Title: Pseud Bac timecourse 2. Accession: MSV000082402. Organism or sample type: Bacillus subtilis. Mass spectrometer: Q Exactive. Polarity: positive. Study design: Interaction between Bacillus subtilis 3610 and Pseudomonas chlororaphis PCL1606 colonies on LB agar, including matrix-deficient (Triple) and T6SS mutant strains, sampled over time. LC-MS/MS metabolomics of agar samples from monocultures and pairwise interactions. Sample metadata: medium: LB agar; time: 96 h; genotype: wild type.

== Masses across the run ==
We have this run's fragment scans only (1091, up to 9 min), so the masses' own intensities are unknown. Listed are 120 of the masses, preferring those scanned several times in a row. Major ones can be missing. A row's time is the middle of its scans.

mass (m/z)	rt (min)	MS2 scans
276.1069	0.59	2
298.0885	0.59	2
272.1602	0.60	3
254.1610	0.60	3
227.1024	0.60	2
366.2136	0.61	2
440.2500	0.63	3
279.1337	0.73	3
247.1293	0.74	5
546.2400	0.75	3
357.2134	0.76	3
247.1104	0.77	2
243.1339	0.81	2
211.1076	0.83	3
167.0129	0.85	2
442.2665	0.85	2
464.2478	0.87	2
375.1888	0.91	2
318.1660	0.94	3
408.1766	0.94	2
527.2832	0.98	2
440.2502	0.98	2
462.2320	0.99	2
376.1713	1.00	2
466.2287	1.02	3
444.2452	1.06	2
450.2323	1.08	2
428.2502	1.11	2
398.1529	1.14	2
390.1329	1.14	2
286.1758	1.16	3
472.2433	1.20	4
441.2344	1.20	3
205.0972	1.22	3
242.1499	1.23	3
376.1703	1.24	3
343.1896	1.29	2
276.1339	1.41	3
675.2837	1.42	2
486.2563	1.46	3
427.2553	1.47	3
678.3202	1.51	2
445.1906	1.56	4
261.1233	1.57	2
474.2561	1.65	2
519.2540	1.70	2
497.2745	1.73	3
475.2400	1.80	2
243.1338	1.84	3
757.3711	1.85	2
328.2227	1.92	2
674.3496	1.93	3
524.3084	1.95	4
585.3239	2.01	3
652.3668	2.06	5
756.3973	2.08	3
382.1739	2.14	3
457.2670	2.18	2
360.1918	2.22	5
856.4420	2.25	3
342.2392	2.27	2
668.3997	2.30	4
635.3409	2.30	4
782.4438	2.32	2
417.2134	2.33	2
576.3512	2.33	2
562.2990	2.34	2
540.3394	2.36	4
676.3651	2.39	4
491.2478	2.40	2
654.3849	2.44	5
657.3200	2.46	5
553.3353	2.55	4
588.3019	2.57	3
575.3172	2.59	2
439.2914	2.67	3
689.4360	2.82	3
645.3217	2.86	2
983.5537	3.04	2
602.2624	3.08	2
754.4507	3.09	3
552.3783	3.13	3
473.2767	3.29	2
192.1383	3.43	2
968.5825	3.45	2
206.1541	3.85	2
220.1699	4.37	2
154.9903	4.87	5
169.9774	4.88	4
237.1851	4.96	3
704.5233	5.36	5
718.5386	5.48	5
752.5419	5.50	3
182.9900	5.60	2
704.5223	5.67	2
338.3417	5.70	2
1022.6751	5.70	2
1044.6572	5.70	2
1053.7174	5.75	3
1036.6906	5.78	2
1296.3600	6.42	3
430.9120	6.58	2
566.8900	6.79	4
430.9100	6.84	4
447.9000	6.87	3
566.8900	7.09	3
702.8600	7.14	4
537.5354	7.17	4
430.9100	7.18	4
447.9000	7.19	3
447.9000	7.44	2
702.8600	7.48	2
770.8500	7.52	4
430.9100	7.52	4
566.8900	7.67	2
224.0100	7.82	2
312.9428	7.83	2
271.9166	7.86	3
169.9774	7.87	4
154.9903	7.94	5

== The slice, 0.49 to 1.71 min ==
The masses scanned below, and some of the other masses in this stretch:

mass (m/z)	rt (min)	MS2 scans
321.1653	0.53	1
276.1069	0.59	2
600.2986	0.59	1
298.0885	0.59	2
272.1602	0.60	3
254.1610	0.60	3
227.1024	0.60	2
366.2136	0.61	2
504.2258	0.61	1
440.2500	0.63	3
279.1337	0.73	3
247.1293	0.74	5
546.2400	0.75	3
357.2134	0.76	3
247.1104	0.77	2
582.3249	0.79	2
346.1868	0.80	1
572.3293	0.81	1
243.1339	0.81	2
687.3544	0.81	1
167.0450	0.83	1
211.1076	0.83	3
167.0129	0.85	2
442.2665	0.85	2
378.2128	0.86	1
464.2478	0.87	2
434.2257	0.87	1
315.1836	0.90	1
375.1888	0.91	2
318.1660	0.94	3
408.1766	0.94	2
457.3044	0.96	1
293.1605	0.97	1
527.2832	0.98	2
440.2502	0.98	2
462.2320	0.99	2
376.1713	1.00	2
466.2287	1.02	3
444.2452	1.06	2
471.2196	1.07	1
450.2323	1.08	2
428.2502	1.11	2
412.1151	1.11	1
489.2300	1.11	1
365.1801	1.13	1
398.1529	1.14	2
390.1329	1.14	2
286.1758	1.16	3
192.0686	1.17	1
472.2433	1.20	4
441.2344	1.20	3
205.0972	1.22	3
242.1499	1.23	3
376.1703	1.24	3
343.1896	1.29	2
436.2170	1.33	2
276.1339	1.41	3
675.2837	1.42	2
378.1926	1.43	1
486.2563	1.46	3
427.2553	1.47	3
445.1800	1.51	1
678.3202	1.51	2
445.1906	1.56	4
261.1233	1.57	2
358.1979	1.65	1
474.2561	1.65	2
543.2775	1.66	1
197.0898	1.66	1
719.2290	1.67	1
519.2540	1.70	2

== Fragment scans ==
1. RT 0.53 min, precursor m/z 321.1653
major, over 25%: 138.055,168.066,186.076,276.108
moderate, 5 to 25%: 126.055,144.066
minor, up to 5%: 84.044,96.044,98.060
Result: Composition C13H25N2O7+; not identified further. Estimated probability 1.00. Likely class: Organooxygen compounds.

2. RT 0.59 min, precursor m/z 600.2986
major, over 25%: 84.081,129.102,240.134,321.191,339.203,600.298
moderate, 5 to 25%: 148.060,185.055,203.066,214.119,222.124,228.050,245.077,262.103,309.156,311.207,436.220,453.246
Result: Likely formula C25H41N7O10 ([M+H]+, ion C25H42N7O10+). This scan alone may not settle the call. Estimated probability 0.92.
Ranked candidates for C25H41N7O10 [M+H]+: CC(C)C(NC(=O)C(CCCCN)NC(=O)C1CCC(=O)N1)C(=O)NC(CC(N)=O)C(=O)NC(CCC(=O)O)C(=O)O (in silico), p=0.12; other, p=0.88

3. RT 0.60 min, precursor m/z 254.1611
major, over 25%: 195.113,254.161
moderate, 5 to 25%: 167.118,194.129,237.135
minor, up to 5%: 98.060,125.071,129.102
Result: Composition C11H20N5O2+; not identified further. Estimated probability 1.00. Likely class: Carboxylic acids and derivatives.

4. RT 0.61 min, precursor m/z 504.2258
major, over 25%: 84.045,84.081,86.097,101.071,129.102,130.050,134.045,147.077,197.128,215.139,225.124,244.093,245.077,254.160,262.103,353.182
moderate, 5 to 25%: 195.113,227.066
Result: Small ions: 129.102 C6H13N2O+, 101.071 C4H9N2O+, 86.097 C5H12N+, 84.081 C5H10N+, 84.045 C4H6NO+. Often a marker: 86.097 (leucine or isoleucine immonium), 84.081 (lysine or pipecolate immonium), 84.045 (glutamate or glutamine fragment); isomers are possible. No formula scored well. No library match.

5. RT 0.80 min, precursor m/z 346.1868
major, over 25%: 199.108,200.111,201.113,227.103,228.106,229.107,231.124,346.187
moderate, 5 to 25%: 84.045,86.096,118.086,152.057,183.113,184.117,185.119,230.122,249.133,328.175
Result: Small ions: 118.086 C5H12NO2+, 86.096 C5H12N+, 84.045 C4H6NO+. No formula scored well. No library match.

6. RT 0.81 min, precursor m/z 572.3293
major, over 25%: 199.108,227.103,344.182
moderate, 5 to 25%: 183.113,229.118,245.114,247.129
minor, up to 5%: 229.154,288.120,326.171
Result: C26H46N5O9+ fits the precursor's mass; [M+H]+ of C26H45N5O9. Structure not assigned.

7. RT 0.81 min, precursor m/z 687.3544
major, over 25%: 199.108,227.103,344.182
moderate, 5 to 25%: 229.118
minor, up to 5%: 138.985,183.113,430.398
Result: Ion formula probably C30H51N6O12+. Estimated probability 0.83.

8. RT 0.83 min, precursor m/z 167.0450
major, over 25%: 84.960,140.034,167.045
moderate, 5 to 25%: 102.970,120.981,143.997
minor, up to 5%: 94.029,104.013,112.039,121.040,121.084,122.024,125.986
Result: Mass differences fit HCN to 140.034. Likely formula C7H6N2O3 ([M+H]+, ion C7H7N2O3+).

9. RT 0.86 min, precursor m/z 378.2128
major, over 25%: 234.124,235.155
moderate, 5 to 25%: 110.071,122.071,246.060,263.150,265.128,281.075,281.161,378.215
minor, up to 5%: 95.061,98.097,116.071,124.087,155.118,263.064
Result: Ion formula probably C18H28N5O4+. Estimated probability 0.51.

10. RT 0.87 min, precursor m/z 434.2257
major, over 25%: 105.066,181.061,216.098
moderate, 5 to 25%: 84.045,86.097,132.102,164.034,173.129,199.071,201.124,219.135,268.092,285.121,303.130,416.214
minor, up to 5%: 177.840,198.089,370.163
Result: Peaks explained: 216.098 C8H14N3O4+, 199.071 C8H11N2O4+, 181.061 C8H9N2O3+, 164.034 C8H6NO3+, 105.066 C3H9N2O2+, 86.097 C5H12N+. Likely formula C17H31N5O8 ([M+H]+, ion C17H32N5O8+). Estimated probability 0.94. Likely class: Polypeptides.
Ranked candidates for C17H31N5O8 [M+H]+: CC(C)CC(NC(=O)C(CO)NC(=O)C(CCC(N)=O)NC(=O)C(N)CO)C(=O)O (in silico), p=0.15; other, p=0.85

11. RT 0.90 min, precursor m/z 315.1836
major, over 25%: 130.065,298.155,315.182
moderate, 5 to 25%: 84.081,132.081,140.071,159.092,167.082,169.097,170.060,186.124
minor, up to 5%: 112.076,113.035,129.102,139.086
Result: Likely formula C17H22N4O2 ([M+H]+, ion C17H23N4O2+). Estimated probability 0.75.

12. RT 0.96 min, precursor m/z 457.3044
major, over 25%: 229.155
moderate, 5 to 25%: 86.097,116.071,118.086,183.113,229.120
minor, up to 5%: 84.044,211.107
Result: Composition C22H41N4O6+; not identified further. Estimated probability 0.98. Likely class: Carboxylic acids and derivatives.

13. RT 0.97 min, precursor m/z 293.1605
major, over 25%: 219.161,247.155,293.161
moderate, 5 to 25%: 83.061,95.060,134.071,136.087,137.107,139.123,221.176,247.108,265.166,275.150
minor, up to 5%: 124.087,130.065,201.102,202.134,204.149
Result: Composition C14H21N4O3+; not identified further. Estimated probability 0.99. Likely class: Carboxylic acids and derivatives.
Ranked candidates for C14H20N4O3 [M+H]+: CC(C)CC1NC=CN(C(Cc2cnc[nH]2)C(=O)O)C1=O (in silico), p=0.10; other, p=0.90

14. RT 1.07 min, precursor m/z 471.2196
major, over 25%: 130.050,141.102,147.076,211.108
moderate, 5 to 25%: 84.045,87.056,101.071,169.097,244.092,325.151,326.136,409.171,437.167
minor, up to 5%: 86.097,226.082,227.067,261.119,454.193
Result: Likely formula C19H30N6O8 ([M+H]+, ion C19H31N6O8+). Estimated probability 0.97. Likely class: Carboxylic acids and derivatives.

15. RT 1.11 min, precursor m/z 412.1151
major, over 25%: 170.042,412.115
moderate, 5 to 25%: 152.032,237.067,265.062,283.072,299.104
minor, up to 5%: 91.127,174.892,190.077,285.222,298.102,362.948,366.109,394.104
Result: Likely formula C15H23N3O7S ([M+Na]+, ion C15H23N3NaO7S+). Estimated probability 0.98.

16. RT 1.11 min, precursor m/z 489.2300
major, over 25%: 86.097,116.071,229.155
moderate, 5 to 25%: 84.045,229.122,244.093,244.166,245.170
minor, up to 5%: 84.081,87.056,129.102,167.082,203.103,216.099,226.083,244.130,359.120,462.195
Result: Composition C19H33N6O9+; not identified further. Another ion of the same compound would help confirm this. Estimated probability 0.90.

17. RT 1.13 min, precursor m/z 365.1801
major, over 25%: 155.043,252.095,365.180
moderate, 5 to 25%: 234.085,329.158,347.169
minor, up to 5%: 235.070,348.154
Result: Assigned product ions: 347.169 C15H24N4NaO4+, 252.095 C9H15N3NaO4+, 234.085 C9H13N3NaO3+, 155.043 C4H8N2NaO3+. Likely formula C15H26N4O5 ([M+Na]+, ion C15H26N4NaO5+). Estimated probability 0.99.

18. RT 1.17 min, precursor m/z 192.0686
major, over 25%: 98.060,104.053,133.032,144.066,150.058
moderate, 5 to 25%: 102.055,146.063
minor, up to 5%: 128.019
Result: Losses: C2H2O (ketene) to 150.058, CH2O2 (formic acid (or H2O + CO)) to 146.063, CH4S (methanethiol) to 144.066. C7H13NO3S, seen as [M+H]+. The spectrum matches N-acetyl-dl-methionine, CSCCC(NC(C)=O)C(=O)O (MSI level 2). The isomer CCCC(=O)NC(CS)C(=O)O fits about as well. Class: Organic acids and derivatives > Carboxylic acids and derivatives.

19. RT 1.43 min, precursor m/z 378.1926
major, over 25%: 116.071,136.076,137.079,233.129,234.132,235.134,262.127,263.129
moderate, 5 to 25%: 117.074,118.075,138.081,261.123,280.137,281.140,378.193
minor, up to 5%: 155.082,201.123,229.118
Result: Small ions: 136.076 C8H10NO+, 116.071 C5H10NO2+. Often a marker: 136.076 (tyrosine immonium); isomers are possible. No formula scored well. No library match.

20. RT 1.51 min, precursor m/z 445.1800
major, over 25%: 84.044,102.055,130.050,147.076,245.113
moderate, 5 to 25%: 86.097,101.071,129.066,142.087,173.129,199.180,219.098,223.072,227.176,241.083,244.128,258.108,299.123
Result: Small ions: 147.076 C5H11N2O3+, 130.050 C5H8NO3+, 102.055 C4H8NO2+, 86.097 C5H12N+, 84.044 C4H6NO+. Often a marker: 86.097 (leucine or isoleucine immonium), 84.044 (glutamate or glutamine fragment); isomers are possible. Candidate ion formulas, none certain: C23H29N2O5S+, score 0.08. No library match.

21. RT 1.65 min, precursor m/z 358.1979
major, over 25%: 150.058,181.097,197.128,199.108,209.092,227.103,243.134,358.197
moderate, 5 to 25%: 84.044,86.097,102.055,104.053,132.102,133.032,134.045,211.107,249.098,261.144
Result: Fragment formulas: 227.103 C10H15N2O4+, 199.108 C9H15N2O3+, 181.097 C9H13N2O2+. Likely formula C16H27N3O6 ([M+H]+, ion C16H28N3O6+). Estimated probability 0.99.

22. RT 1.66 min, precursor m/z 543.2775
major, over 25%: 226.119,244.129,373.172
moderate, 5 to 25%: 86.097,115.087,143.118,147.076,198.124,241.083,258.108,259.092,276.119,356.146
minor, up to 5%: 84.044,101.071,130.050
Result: Likely formula C23H38N6O9 ([M+H]+, ion C23H39N6O9+). Estimated probability 0.99.
Ranked candidates for C23H38N6O9 [M+H]+: CCC(C)C(NC(=O)CN)C(=O)N1CCCC1C(=O)NC(CCC(N)=O)C(=O)NC(CCC(=O)O)C(=O)O (in silico), p=0.12; CC(C)CC(NC(=O)CN)C(=O)N1CCCC1C(=O)NC(CCC(N)=O)C(=O)NC(CCC(=O)O)C(=O)O (in silico), p=0.09; other, p=0.79

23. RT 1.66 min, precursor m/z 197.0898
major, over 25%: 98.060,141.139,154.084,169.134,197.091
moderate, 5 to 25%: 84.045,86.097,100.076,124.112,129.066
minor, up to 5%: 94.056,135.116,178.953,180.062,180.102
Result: Assigned product ions: 154.084 C6H13NNaO2+, 98.060 C5H8NO+, 84.045 C4H6NO+. Likely formula C7H14N2O3 ([M+Na]+, ion C7H14N2NaO3+). Estimated probability 0.96. Likely class: Carboxylic acids and derivatives.
Ranked candidates for C7H14N2O3 [M+Na]+: CC(C)CC(NC(N)=O)C(=O)O, p=0.19; 2-(carbamoylamino)-3-methylpentanoic acid, CCC(C)C(NC(N)=O)C(=O)O, p=0.17; other, p=0.64

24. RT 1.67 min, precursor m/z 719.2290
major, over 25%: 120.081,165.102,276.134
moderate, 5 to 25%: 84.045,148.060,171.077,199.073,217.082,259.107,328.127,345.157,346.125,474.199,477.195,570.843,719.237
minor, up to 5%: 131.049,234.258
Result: Tentatively NC(=O)CCC(NC(=O)C(N)Cc1ccccc1)C(=O)NC(COP(=O)(O)O)C(=O)NC(CCC(=O)O)C(=O)NC(CCC(=O)O)C(=O)O or a related isomer (C27H39N6O15P, [M+H]+). Estimated probability 0.52. Likely class: Polypeptides.
Ranked candidates for C27H39N6O15P [M+H]+: NC(=O)CCC(NC(=O)C(N)Cc1ccccc1)C(=O)NC(COP(=O)(O)O)C(=O)NC(CCC(=O)O)C(=O)NC(CCC(=O)O)C(=O)O, p=0.26; other, p=0.74

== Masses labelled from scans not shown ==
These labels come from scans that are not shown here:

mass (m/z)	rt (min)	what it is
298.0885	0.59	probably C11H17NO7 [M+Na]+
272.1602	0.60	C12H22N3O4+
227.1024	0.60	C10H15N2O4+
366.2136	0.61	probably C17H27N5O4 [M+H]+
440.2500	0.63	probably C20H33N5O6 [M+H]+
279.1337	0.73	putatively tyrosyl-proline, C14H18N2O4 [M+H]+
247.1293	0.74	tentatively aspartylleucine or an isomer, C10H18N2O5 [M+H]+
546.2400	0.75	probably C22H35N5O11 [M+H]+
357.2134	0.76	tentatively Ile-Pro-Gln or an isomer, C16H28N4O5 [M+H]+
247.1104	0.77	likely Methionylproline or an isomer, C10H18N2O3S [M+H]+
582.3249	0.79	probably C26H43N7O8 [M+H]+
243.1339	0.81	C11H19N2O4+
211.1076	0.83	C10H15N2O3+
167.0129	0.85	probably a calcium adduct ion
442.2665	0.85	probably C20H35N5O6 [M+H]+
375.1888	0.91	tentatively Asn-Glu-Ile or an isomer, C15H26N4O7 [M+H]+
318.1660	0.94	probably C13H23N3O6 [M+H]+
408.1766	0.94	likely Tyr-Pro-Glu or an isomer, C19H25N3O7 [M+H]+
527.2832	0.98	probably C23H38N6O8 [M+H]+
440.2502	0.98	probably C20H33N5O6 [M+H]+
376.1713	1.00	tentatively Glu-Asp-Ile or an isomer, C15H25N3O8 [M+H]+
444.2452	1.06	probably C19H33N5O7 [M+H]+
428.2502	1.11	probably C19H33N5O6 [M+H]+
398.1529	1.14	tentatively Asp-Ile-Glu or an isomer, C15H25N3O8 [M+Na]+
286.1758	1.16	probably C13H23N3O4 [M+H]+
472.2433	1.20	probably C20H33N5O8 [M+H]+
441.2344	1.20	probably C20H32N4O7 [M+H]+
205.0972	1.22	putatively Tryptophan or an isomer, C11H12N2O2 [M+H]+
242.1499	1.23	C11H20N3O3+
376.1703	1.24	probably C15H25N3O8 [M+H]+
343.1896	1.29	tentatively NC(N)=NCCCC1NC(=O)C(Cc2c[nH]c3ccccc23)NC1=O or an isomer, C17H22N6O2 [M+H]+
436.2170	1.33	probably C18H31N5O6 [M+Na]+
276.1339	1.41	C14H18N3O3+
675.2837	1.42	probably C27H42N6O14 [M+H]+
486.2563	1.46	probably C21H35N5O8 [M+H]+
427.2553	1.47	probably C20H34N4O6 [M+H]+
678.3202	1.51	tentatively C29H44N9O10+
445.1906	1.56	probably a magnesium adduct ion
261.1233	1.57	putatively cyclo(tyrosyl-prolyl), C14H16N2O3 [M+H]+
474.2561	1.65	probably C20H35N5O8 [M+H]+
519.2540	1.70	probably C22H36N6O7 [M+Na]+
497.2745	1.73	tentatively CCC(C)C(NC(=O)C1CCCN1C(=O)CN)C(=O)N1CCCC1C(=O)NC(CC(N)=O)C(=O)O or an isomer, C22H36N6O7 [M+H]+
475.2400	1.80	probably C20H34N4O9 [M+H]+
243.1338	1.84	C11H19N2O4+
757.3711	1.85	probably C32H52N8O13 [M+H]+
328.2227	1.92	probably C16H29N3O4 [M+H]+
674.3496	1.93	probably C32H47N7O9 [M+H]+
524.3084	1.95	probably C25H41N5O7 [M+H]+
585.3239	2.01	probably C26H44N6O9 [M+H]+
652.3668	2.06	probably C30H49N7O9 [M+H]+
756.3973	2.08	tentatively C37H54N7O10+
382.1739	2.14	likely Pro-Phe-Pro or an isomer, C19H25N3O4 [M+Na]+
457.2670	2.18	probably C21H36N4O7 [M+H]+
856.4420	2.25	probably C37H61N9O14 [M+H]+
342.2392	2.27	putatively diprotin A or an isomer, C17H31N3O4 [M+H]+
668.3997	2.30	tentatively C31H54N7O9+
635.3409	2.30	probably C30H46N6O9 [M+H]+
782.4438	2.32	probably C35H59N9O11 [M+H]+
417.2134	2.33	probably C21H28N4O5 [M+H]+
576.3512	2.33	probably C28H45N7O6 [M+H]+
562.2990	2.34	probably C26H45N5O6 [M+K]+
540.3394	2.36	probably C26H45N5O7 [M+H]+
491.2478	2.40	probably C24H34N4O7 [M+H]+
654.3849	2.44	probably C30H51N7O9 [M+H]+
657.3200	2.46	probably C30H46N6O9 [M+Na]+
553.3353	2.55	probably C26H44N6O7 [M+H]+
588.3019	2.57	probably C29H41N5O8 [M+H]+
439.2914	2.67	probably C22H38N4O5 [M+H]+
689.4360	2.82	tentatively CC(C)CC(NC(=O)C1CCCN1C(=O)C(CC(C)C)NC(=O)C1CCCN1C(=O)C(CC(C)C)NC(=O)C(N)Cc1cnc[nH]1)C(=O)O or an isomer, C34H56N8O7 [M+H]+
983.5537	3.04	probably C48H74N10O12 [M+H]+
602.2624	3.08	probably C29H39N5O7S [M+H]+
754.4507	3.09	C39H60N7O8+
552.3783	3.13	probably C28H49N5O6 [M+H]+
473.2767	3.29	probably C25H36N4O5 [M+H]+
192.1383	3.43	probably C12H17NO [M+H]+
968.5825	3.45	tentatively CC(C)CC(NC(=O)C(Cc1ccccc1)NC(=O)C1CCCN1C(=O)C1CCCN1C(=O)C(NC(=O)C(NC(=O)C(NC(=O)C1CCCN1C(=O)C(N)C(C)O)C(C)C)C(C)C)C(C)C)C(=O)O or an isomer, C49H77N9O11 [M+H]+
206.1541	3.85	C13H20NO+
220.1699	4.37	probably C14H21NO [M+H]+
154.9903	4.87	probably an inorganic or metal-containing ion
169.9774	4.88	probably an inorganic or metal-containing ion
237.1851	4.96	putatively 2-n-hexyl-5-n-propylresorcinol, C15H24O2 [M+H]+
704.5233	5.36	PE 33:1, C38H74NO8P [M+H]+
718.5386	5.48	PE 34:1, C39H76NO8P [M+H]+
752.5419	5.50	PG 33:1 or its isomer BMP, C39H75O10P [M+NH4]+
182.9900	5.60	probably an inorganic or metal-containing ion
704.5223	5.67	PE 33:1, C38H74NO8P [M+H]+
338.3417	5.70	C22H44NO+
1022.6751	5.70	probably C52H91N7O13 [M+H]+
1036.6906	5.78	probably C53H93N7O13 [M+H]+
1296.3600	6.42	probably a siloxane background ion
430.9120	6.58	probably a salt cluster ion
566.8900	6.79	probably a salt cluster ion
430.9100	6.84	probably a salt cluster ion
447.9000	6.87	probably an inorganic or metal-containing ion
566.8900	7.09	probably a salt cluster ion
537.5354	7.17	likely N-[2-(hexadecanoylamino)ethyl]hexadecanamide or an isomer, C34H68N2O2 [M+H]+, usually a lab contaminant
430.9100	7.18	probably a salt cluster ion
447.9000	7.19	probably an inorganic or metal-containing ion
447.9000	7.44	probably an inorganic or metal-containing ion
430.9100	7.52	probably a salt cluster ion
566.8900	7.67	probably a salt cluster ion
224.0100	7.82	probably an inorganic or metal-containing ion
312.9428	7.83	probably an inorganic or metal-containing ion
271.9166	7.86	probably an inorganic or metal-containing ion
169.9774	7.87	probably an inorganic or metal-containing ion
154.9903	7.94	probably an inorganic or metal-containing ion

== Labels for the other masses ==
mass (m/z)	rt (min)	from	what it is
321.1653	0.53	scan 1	C13H25N2O7+
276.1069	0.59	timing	probably [M+H]+ of the molecule that gives 298.0885 (C11H17NO7)
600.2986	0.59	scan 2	probably C25H41N7O10 [M+H]+
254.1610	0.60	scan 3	C11H20N5O2+
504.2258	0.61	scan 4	unknown
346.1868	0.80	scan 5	unknown
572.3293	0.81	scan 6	probably C26H45N5O9 [M+H]+
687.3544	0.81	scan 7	tentatively C30H51N6O12+
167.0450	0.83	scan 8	probably C7H6N2O3 [M+H]+
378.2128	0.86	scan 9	tentatively C18H28N5O4+
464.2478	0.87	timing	probably [M+Na]+ of the molecule that gives 442.2665 (C20H35N5O6)
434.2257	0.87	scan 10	probably C17H31N5O8 [M+H]+
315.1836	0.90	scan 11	probably C17H22N4O2 [M+H]+
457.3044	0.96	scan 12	C22H41N4O6+
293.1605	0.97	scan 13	C14H21N4O3+
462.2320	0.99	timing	probably [M+Na]+ of the molecule that gives 440.2502 (C20H33N5O6)
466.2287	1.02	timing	probably [M+Na]+ of the molecule that gives 444.2452 (C19H33N5O7)
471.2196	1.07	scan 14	probably C19H30N6O8 [M+H]+
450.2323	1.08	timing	probably [M+Na]+ of the molecule that gives 428.2502 (C19H33N5O6)
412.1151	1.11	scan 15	probably C15H23N3O7S [M+Na]+
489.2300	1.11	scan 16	probably C19H33N6O9+
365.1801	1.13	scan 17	probably C15H26N4O5 [M+Na]+
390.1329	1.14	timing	probably [M+H]+ of the molecule that gives 412.1151 (C15H23N3O7S)
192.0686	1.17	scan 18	putatively N-acetyl-dl-methionine or an isomer, C7H13NO3S [M+H]+
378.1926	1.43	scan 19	unknown
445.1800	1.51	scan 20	unknown
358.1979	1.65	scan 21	probably C16H27N3O6 [M+H]+
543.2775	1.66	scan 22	probably C23H38N6O9 [M+H]+
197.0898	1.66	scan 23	probably C7H14N2O3 [M+Na]+
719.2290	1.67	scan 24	tentatively NC(=O)CCC(NC(=O)C(N)Cc1ccccc1)C(=O)NC(COP(=O)(O)O)C(=O)NC(CCC(=O)O)C(=O)NC(CCC(=O)O)C(=O)O or an isomer, C27H39N6O15P [M+H]+
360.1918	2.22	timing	probably [M+H]+ of the molecule that gives 382.1739 (likely Pro-Phe-Pro or an isomer)
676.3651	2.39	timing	probably [M+Na]+ of the molecule that gives 654.3849 (C30H51N7O9)
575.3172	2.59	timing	probably [M+Na]+ of the molecule that gives 553.3353 (C26H44N6O7)
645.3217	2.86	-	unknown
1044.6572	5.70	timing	probably [M+Na]+ of the molecule that gives 1022.6751 (C52H91N7O13)
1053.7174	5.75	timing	probably [M+NH4]+ of the molecule that gives 1036.6906 (C53H93N7O13)
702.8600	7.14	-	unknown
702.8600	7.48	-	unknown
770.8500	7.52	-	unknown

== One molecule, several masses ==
- At 0.59 min, 2 masses probably come from one molecule, C11H17NO7: 298.0885 [M+Na]+ and 276.1069 [M+H]+.
- At 0.85 min, 2 masses probably come from one molecule, C20H35N5O6: 442.2665 [M+H]+ and 464.2478 [M+Na]+.
- At 0.98 min, 2 masses probably come from one molecule, C20H33N5O6: 440.2502 [M+H]+ and 462.2320 [M+Na]+.
- At 1.06 min, 2 masses probably come from one molecule, C19H33N5O7: 444.2452 [M+H]+ and 466.2287 [M+Na]+.
- At 1.11 min, 2 masses probably come from one molecule, C19H33N5O6: 428.2502 [M+H]+ and 450.2323 [M+Na]+.
- At 1.11 min, 2 masses probably come from one molecule, C15H23N3O7S: 412.1151 [M+Na]+ and 390.1329 [M+H]+.
- At 2.14 min, 2 masses probably come from one molecule, likely Pro-Phe-Pro or an isomer (C19H25N3O4): 382.1739 [M+Na]+ and 360.1918 [M+H]+.
- At 2.44 min, 2 masses probably come from one molecule, C30H51N7O9: 654.3849 [M+H]+ and 676.3651 [M+Na]+.
- At 2.55 min, 2 masses probably come from one molecule, C26H44N6O7: 553.3353 [M+H]+ and 575.3172 [M+Na]+.
- At 5.70 min, 2 masses probably come from one molecule, C52H91N7O13: 1022.6751 [M+H]+ and 1044.6572 [M+Na]+.
- At 5.78 min, 2 masses probably come from one molecule, C53H93N7O13: 1036.6906 [M+H]+ and 1053.7174 [M+NH4]+.